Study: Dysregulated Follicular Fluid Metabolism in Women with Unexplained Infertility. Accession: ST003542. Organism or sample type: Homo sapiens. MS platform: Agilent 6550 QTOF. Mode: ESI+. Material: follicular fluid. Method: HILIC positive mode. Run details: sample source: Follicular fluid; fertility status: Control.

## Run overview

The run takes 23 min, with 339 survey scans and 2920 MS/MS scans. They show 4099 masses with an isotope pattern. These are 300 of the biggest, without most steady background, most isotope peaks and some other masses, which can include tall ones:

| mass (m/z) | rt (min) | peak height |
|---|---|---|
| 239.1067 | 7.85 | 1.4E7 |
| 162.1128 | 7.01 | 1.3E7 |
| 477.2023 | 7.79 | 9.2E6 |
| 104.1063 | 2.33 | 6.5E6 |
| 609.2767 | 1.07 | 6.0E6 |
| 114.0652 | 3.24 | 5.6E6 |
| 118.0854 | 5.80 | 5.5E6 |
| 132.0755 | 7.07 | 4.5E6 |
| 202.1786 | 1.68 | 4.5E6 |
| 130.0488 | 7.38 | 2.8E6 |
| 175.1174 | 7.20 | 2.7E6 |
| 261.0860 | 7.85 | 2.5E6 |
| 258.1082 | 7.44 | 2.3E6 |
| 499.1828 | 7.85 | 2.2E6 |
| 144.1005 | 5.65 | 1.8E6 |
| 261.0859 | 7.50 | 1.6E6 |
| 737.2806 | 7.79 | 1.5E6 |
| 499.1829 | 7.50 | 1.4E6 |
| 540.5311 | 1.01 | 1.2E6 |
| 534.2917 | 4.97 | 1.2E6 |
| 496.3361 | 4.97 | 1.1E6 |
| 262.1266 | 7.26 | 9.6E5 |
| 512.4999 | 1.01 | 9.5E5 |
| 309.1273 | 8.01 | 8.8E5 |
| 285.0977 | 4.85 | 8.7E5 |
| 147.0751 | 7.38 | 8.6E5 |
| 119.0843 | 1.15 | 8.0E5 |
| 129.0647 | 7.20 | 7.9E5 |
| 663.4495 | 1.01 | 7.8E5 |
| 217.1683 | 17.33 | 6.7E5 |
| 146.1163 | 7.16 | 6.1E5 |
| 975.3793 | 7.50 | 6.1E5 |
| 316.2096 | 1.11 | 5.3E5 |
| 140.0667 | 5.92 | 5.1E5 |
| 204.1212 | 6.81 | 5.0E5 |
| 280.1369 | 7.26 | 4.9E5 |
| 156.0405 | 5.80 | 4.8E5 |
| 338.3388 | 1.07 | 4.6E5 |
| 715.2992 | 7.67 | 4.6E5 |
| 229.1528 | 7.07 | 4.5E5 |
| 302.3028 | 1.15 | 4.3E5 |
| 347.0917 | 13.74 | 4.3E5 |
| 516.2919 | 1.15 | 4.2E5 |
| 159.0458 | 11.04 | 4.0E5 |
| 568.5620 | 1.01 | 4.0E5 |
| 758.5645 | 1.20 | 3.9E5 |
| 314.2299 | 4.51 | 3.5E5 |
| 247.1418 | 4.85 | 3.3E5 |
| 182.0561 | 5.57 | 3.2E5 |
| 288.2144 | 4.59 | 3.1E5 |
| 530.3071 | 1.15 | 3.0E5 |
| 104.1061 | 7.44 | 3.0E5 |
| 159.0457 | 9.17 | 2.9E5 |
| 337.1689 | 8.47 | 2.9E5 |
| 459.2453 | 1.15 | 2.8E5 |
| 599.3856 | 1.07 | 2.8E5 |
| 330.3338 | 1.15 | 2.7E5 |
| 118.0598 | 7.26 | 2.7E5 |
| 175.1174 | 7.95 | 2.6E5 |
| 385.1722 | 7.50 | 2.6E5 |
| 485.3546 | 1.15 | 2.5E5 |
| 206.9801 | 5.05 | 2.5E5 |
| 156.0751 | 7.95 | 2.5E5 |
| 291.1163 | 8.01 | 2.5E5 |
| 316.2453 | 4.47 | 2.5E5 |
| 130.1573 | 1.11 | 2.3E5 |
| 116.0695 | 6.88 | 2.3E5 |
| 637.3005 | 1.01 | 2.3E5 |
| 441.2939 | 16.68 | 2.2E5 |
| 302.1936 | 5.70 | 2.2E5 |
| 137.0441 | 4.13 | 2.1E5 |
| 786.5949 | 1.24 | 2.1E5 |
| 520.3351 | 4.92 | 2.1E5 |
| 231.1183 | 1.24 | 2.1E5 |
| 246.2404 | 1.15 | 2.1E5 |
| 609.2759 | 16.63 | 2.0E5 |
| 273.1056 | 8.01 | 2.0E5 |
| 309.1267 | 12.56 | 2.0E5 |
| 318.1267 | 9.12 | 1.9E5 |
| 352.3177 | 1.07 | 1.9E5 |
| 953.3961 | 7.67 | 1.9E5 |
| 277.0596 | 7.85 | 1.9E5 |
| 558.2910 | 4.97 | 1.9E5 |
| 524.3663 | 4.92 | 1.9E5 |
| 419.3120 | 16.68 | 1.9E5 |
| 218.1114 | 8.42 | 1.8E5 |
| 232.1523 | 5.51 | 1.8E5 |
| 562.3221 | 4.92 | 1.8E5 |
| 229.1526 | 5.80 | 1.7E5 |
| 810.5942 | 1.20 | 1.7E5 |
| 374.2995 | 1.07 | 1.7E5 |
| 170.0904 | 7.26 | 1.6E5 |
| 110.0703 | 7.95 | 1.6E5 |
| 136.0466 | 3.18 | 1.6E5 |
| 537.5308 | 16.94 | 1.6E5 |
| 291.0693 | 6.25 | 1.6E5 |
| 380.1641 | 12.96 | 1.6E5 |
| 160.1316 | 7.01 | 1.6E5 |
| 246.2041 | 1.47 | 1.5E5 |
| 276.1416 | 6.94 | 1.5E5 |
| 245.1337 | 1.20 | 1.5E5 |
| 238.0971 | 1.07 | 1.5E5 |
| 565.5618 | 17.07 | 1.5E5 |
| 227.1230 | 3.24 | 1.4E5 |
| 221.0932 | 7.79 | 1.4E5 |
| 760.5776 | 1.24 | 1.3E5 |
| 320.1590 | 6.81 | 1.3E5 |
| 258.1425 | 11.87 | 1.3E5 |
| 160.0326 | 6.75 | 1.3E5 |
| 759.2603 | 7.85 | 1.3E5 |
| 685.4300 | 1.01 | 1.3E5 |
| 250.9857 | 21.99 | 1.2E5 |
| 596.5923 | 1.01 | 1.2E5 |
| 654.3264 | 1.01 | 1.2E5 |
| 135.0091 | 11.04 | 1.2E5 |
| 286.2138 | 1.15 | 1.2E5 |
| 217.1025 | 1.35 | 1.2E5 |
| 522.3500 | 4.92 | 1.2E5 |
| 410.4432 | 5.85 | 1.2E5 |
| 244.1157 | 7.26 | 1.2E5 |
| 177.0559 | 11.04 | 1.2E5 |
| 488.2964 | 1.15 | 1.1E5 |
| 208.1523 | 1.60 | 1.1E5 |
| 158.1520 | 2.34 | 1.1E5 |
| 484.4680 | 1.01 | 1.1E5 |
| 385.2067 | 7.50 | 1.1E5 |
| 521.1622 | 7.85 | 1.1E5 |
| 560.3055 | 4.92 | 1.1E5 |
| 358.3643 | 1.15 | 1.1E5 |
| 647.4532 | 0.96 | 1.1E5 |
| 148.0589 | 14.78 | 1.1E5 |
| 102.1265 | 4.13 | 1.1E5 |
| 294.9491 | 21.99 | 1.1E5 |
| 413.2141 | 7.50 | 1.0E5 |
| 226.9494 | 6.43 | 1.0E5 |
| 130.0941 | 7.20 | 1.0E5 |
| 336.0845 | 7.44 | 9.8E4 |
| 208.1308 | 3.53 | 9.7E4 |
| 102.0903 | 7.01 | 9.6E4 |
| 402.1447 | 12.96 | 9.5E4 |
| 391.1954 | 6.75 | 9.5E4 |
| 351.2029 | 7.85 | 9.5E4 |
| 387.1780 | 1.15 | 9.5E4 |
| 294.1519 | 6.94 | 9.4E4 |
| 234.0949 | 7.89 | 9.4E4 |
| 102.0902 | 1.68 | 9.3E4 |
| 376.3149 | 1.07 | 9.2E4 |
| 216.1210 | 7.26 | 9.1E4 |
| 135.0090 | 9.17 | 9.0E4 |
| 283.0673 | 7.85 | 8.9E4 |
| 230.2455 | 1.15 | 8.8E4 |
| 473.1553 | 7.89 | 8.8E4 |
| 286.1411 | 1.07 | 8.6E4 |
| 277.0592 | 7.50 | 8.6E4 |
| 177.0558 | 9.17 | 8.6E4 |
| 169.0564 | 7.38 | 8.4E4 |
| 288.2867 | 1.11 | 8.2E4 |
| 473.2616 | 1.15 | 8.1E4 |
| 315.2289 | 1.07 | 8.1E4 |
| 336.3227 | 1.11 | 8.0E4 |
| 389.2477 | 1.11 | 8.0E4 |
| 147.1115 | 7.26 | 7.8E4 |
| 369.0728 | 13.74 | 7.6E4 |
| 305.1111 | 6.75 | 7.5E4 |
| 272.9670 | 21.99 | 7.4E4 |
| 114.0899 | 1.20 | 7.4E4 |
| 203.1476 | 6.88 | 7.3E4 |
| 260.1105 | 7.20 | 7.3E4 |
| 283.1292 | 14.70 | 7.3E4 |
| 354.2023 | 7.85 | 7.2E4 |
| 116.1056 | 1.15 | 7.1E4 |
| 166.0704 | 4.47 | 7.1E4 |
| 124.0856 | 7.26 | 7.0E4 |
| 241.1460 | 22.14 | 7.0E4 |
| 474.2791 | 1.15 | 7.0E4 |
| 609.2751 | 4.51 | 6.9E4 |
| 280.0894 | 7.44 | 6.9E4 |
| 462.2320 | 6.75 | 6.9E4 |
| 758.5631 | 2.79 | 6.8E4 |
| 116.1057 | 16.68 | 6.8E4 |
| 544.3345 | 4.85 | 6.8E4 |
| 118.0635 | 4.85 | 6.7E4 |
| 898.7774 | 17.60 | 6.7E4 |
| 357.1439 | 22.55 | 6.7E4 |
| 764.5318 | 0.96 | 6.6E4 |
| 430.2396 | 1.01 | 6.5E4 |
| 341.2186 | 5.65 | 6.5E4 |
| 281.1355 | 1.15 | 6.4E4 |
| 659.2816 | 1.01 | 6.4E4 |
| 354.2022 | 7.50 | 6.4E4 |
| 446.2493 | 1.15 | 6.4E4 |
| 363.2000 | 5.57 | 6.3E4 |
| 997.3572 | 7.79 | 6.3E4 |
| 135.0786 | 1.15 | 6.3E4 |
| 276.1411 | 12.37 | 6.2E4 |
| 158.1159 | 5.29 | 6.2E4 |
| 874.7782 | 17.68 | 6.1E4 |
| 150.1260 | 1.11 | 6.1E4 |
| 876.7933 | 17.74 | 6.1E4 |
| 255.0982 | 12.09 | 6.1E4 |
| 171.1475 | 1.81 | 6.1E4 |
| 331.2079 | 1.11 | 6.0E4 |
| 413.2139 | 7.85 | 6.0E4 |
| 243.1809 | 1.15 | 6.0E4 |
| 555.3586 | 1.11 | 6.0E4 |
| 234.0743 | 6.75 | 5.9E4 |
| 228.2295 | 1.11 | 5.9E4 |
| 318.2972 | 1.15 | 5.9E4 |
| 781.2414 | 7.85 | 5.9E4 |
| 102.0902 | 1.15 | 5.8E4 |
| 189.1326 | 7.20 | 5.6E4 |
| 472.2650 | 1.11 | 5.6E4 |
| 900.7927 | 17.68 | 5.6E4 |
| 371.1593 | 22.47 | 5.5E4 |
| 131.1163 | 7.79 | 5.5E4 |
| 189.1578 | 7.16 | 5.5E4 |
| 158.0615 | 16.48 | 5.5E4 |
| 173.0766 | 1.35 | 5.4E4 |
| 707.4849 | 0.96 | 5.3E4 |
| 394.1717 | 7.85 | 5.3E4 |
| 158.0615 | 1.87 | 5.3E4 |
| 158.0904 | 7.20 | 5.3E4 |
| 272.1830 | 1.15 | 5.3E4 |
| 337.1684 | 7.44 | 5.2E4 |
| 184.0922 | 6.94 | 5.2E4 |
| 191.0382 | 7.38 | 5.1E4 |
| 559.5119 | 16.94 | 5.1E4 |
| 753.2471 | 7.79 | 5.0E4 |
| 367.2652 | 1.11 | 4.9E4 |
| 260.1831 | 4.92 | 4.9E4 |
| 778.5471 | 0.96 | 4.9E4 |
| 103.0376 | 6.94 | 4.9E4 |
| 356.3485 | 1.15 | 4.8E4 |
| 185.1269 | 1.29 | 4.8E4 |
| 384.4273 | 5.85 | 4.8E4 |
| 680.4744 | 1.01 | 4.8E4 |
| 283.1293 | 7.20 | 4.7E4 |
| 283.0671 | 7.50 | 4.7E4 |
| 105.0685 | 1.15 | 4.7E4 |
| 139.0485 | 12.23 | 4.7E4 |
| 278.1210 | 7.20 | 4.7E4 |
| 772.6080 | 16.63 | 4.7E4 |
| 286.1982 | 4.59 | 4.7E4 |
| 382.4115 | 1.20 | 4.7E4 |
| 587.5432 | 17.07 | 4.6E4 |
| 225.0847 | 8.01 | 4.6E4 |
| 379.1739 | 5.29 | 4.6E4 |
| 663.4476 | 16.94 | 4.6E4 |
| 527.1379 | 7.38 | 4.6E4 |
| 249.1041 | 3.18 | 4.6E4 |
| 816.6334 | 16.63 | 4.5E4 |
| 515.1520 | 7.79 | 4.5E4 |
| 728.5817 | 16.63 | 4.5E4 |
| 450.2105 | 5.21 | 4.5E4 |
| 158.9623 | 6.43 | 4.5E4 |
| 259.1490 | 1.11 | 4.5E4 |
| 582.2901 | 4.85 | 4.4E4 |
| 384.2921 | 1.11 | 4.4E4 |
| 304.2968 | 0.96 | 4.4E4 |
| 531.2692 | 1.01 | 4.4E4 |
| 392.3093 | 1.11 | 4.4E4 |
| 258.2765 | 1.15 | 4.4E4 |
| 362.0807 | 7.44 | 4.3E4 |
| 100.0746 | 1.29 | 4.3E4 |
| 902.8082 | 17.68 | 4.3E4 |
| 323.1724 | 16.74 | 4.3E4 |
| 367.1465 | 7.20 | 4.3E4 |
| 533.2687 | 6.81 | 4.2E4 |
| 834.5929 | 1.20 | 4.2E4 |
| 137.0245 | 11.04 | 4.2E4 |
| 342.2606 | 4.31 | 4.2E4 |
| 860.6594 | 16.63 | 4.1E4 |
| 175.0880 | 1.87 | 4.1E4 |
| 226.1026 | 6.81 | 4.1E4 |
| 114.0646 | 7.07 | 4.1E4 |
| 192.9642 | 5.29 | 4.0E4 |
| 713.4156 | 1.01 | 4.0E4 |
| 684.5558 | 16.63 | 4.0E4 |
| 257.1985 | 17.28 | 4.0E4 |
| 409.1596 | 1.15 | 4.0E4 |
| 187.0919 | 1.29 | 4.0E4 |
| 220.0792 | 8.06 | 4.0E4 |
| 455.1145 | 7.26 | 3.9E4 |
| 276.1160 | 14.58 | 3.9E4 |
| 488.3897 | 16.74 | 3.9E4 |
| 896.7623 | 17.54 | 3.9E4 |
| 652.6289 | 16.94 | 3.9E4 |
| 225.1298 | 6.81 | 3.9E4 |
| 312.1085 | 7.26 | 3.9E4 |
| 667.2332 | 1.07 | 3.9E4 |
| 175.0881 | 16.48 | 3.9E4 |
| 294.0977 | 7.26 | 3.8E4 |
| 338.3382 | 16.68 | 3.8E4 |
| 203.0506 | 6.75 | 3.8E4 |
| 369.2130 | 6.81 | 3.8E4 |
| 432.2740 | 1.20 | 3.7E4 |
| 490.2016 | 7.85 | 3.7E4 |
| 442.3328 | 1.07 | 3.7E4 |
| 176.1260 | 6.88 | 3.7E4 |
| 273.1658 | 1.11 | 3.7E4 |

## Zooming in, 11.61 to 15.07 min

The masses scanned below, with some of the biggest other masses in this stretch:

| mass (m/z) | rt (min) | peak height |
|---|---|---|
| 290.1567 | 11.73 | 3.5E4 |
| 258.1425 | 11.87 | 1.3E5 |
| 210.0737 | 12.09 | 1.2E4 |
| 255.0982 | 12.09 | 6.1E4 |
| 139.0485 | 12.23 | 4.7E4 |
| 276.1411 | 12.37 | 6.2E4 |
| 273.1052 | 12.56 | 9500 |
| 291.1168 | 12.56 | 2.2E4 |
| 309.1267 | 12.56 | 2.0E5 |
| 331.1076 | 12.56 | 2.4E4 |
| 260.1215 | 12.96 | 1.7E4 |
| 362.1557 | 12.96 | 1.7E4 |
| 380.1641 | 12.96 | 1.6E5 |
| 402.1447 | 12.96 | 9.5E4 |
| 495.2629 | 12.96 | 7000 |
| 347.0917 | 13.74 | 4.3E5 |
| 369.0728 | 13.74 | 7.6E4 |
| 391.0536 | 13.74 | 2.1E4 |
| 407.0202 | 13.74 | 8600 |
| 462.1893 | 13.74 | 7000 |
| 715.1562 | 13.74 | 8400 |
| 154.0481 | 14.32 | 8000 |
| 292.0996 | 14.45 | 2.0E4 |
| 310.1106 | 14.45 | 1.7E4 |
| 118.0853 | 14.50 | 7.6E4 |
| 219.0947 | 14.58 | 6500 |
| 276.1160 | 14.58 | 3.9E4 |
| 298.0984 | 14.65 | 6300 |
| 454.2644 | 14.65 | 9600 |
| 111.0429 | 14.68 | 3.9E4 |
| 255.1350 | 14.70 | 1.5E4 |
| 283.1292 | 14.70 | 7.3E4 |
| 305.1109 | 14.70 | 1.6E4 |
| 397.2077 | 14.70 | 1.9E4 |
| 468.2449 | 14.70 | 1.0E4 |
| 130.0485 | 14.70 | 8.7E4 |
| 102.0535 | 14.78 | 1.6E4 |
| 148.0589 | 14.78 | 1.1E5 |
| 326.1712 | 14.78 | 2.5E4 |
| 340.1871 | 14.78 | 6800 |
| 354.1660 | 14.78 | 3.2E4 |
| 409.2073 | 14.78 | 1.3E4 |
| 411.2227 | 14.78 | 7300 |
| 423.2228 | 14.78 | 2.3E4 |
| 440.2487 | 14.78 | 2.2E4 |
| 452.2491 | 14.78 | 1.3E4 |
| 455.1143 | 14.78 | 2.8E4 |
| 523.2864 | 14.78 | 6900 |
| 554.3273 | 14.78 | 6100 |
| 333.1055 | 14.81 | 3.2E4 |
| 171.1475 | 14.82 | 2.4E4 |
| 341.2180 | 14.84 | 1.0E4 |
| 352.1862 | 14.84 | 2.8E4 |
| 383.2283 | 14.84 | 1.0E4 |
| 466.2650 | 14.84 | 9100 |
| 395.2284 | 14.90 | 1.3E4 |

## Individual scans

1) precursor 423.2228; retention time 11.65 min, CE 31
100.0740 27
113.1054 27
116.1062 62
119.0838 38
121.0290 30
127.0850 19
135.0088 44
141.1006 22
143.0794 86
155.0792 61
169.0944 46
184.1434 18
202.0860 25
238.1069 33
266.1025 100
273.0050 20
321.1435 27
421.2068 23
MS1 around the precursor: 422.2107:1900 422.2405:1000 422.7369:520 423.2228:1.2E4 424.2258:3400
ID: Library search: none. No formula scored well. Fragments with one fitting formula: 143.0794 C6H11N2O2+, 119.0838 C9H11+, 116.1062 C6H14NO+.

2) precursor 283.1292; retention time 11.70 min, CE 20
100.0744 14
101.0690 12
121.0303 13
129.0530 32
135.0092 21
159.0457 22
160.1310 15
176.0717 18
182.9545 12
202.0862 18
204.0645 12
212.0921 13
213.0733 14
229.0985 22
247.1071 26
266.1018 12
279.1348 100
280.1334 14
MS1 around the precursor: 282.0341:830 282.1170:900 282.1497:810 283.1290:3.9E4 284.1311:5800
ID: Reads as metal adduct ion. (p = 0.54)

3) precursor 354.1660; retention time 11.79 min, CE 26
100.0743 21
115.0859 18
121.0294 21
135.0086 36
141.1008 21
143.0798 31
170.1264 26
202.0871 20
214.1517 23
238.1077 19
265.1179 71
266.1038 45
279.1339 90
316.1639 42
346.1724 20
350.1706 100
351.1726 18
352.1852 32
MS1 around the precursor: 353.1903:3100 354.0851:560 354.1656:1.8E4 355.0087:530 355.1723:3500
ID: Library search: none. No formula scored well. Losses from the precursor: C2H5NO2 to 279.1339. Fragments with one fitting formula: 143.0798 C6H11N2O2+, 115.0859 C5H11N2O+.

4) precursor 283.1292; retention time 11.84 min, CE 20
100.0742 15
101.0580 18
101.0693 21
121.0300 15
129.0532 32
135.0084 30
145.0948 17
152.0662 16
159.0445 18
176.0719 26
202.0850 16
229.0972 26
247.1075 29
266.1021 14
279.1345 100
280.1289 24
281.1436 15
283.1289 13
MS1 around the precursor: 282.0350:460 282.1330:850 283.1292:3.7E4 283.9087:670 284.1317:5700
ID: Reads as metal adduct ion. (p = 0.54)

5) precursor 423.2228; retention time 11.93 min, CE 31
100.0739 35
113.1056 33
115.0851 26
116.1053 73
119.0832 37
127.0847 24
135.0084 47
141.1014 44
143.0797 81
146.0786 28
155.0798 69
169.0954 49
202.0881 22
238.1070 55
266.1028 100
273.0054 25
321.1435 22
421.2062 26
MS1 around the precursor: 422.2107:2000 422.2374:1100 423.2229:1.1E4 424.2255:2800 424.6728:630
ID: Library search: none. No formula scored well. Fragments with one fitting formula: 143.0797 C6H11N2O2+, 141.1014 C7H13N2O+, 115.0851 C5H11N2O+, 113.1056 C6H13N2+.

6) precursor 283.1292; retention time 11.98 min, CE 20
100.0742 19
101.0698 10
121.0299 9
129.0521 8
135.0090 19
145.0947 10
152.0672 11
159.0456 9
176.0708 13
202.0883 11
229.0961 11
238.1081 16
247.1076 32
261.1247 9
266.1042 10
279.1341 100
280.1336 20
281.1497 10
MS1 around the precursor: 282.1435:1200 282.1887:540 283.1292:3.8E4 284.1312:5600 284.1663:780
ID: Reads as metal adduct ion. (p = 0.54)

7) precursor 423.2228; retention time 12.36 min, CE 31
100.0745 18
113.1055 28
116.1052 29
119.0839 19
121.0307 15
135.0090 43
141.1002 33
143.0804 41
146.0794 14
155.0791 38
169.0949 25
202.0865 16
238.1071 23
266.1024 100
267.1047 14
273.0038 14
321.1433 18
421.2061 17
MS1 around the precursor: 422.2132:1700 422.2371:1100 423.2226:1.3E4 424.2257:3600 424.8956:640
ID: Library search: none. No formula scored well. Fragments with one fitting formula: 146.0794 C6H12NO3+, 143.0804 C6H11N2O2+, 119.0839 C9H11+, 113.1055 C6H13N2+.

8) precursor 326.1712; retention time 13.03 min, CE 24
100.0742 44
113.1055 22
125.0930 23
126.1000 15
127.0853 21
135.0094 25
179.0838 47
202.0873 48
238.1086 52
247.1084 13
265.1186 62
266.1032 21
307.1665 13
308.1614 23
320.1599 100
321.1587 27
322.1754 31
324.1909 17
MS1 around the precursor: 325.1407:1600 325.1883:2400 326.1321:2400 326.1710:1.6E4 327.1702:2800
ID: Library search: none. No formula scored well. Losses from the precursor: H2O to 308.1614. Fragments with one fitting formula: 113.1055 C6H13N2+.

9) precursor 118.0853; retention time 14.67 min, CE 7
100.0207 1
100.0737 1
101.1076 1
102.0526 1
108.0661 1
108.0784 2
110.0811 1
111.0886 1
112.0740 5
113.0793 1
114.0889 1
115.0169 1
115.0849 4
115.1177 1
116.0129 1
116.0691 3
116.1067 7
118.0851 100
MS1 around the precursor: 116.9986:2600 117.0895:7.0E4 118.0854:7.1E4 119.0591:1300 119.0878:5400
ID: The ion is C5H12NO2+. A better scan would help confirm this.

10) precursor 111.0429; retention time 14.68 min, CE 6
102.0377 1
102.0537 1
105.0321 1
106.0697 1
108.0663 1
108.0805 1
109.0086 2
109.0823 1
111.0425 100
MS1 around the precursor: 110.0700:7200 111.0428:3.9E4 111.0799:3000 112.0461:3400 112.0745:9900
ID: Ion formula probably C6H7O2+. Possibly formed in the source.

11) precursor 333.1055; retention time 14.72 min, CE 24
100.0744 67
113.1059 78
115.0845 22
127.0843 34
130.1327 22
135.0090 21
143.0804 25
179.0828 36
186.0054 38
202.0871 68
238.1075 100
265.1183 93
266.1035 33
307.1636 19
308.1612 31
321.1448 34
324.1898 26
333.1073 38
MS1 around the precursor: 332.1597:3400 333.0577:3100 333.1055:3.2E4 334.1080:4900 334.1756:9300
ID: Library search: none. No formula scored well. Fragments with one fitting formula: 143.0804 C6H11N2O2+, 130.1327 C6H16N3+, 113.1059 C6H13N2+.

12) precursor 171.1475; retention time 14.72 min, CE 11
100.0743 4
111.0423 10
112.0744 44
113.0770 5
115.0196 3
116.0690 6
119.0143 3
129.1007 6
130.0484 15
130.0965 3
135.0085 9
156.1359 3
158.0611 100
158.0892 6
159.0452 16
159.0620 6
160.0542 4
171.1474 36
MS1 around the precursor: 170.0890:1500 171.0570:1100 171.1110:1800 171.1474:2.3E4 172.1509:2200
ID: Ion formula probably C9H19N2O+. The call may need more than this one scan. Some main peaks are unassigned, so the spectrum may be mixed.

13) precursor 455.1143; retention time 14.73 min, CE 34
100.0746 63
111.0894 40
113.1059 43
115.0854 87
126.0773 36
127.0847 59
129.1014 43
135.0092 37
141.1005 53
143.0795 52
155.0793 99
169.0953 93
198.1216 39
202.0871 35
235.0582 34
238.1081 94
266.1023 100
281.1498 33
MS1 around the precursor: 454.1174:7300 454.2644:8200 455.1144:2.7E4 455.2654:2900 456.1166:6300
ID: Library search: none. Ranked ion formulas (unconfirmed): C25H19N4O3S+, score 0.12. Fragments with one fitting formula: 143.0795 C6H11N2O2+, 129.1014 C6H13N2O+, 115.0854 C5H11N2O+, 113.1059 C6H13N2+.

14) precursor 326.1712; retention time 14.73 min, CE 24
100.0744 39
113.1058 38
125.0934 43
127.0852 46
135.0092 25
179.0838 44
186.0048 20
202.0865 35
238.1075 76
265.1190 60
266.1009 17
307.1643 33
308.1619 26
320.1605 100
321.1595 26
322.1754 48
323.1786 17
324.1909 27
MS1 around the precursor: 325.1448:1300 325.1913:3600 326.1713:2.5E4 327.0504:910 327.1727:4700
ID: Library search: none. No formula scored well. Fragments with one fitting formula: 113.1058 C6H13N2+.

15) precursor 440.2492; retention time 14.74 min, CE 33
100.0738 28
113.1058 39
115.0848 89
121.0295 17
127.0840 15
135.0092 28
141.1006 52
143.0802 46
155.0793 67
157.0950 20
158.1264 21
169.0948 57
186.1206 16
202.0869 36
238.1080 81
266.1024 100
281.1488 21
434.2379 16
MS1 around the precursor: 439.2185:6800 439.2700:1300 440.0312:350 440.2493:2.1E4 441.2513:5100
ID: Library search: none. No formula scored well. Fragments with one fitting formula: 143.0802 C6H11N2O2+, 115.0848 C5H11N2O+, 113.1058 C6H13N2+.

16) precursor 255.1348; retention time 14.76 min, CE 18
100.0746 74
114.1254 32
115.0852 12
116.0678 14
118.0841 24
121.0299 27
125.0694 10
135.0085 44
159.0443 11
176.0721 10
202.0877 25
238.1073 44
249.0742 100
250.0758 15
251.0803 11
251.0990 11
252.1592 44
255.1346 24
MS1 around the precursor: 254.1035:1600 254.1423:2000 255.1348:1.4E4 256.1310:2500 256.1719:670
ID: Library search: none. No formula scored well. Losses from the precursor: NH3 to 238.1073.

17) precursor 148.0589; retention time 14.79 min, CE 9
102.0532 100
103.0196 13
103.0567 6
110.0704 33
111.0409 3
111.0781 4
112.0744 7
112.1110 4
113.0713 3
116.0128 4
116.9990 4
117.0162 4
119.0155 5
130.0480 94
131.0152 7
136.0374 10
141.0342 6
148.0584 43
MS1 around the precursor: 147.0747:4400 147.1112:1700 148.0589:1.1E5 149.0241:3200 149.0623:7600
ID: [M+H]+ of C5H9NO4; best candidate, uncertain: glutamic acid, NC(CCC(=O)O)C(=O)O. (p = 0.70). Class: Carboxylic acids and derivatives.
Chance of each structure for C5H9NO4 [M+H]+: glutamic acid, NC(CCC(=O)O)C(=O)O 0.70 | other 0.30
Peak formulas, by exact mass: 102.0532 C4H8NO2+ | 130.0480 C5H8NO3+ | 148.0584 C5H10NO4+ precursor

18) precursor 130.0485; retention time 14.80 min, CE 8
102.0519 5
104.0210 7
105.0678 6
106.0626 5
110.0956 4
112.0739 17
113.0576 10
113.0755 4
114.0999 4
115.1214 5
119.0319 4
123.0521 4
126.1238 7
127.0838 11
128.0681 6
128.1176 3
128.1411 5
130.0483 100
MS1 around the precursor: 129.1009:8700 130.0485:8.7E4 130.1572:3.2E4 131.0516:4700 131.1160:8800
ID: Ion formula probably C5H8NO3+.

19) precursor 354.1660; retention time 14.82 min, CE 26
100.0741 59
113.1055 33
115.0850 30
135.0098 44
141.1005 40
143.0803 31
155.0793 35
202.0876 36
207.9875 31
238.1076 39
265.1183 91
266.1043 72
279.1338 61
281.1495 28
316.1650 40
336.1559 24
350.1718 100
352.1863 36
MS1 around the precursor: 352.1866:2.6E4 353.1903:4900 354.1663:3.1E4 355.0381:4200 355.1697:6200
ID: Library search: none. No formula scored well. Losses from the precursor: H2O to 336.1559, C2H5NO2 to 279.1338. Fragments with one fitting formula: 143.0803 C6H11N2O2+, 115.0850 C5H11N2O+, 113.1055 C6H13N2+.

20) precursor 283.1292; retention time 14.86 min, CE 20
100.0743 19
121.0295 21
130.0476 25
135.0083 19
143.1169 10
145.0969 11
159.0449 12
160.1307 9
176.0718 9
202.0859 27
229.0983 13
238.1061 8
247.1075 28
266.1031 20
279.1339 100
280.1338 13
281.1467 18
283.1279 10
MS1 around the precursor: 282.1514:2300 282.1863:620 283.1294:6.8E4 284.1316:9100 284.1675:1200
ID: Reads as metal adduct ion. (p = 0.54)

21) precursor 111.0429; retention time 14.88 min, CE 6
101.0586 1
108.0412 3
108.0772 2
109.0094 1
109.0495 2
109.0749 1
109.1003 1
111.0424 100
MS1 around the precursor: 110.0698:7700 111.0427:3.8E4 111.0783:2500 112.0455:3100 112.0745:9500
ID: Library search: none. No formula scored well.

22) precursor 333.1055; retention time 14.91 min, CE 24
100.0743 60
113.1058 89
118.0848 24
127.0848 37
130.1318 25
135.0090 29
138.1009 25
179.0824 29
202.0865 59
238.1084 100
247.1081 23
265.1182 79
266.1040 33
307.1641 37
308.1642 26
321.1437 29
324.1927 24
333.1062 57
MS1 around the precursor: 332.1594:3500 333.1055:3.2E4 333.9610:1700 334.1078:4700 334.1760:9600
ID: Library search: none. No formula scored well. Fragments with one fitting formula: 138.1009 C7H12N3+, 118.0848 C5H12NO2+, 113.1058 C6H13N2+.

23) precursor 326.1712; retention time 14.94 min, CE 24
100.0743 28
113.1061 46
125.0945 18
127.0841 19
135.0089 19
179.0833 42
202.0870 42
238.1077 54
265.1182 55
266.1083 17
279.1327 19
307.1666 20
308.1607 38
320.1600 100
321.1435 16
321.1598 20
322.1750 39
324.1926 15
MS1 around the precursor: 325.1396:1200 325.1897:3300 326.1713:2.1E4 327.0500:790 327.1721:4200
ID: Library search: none. No formula scored well. Losses from the precursor: H2O to 308.1607. Fragments with one fitting formula: 113.1061 C6H13N2+.

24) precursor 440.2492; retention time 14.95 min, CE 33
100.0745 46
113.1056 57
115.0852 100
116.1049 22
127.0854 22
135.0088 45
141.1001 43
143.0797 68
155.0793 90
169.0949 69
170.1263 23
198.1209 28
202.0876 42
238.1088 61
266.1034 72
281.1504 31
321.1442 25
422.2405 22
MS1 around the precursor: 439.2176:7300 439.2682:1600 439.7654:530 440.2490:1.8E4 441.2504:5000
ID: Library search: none. No formula scored well. Fragments with one fitting formula: 143.0797 C6H11N2O2+, 115.0852 C5H11N2O+, 113.1056 C6H13N2+.

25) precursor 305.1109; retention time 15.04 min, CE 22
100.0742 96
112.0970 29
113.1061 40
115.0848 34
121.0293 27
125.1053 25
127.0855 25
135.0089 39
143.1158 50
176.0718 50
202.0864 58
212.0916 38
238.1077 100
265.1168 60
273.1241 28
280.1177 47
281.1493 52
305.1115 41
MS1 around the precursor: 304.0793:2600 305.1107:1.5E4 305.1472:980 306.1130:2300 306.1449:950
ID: Ion formula probably C10H22N2NaO5S+. This ion alone may not settle the call. (p = 0.80).
Peak formulas, by exact mass: 100.0742 C5H10NO+ | 113.1061 C6H13N2+ | 115.0848 C5H11N2O+ | 127.0855 C6H11N2O+ | 143.1158 C7H15N2O+ | 176.0718 C7H14NO2S+ | 202.0864 C7H17NNaO2S+ | 238.1077 C9H20NO4S+ | 305.1115 C10H22N2NaO5S+ precursor

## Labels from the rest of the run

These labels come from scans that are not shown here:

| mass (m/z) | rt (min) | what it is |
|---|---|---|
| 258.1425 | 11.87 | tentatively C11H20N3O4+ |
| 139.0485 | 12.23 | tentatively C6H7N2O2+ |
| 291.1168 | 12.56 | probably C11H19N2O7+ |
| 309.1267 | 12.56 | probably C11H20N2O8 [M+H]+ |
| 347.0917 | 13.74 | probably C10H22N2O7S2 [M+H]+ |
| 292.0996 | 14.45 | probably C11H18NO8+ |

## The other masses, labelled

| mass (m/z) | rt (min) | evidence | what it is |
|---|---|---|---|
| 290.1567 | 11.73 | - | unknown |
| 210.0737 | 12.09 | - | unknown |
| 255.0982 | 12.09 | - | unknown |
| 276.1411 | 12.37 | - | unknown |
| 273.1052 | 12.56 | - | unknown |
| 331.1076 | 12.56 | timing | probably [M+Na]+ of the molecule that gives 309.1267 (C11H20N2O8) |
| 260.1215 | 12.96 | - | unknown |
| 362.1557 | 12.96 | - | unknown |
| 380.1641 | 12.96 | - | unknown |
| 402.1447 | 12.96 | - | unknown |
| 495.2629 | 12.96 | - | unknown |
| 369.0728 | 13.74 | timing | probably [M+Na]+ of the molecule that gives 347.0917 (C10H22N2O7S2) |
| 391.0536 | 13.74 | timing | probably [M+2Na-H]+ of the molecule that gives 347.0917 (C10H22N2O7S2) |
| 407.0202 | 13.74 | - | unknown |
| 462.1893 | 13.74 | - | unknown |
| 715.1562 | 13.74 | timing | probably [2M+Na]+ of the molecule that gives 347.0917 (C10H22N2O7S2) |
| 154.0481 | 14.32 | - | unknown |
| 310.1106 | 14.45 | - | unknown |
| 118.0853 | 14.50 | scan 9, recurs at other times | probably C5H12NO2+ (perhaps background, or a peak's tail) |
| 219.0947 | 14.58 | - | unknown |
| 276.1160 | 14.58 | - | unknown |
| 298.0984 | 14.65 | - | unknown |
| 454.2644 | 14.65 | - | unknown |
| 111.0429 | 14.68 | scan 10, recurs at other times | tentatively C6H7O2+ (perhaps background, or a peak's tail) |
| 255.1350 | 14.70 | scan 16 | unknown |
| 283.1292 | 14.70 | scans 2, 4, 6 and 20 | probably a metal adduct ion |
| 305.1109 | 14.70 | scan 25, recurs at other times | tentatively C10H22N2NaO5S+ (perhaps background, or a peak's tail) |
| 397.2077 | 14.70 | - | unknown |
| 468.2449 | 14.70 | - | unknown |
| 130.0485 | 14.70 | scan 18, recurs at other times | tentatively C5H8NO3+ (perhaps background, or a peak's tail) |
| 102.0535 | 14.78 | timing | probably an in-source fragment of the molecule that gives 148.0589 (tentatively glutamic acid) |
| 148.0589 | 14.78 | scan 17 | tentatively glutamic acid, C5H9NO4 [M+H]+ |
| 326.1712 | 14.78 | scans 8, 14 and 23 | unknown |
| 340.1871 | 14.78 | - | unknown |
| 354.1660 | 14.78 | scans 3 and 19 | unknown |
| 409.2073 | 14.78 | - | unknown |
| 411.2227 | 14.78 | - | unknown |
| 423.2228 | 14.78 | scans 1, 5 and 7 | unknown |
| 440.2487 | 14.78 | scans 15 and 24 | unknown |
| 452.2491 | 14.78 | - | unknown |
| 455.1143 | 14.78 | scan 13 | unknown |
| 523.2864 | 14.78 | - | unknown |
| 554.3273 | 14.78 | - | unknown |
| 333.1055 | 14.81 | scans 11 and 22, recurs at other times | unknown (perhaps background, or a peak's tail) |
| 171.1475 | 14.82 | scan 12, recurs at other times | tentatively C9H19N2O+ (the spectrum may be mixed) (perhaps background, or a peak's tail) |
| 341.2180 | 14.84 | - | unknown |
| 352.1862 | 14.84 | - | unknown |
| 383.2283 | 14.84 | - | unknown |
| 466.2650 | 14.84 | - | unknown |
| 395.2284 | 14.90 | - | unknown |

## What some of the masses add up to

- At 12.56 min, 2 masses probably come from one molecule, C11H20N2O8: 309.1267 [M+H]+ and 331.1076 [M+Na]+.
- At 13.74 min, 4 masses probably come from one molecule, C10H22N2O7S2: 347.0917 [M+H]+, 369.0728 [M+Na]+, 391.0536 [M+2Na-H]+ and 715.1562 [2M+Na]+.
- At 14.78 min, 2 masses probably come from one molecule, tentatively glutamic acid (C5H9NO4): 148.0589 [M+H]+ and 102.0535 fragment.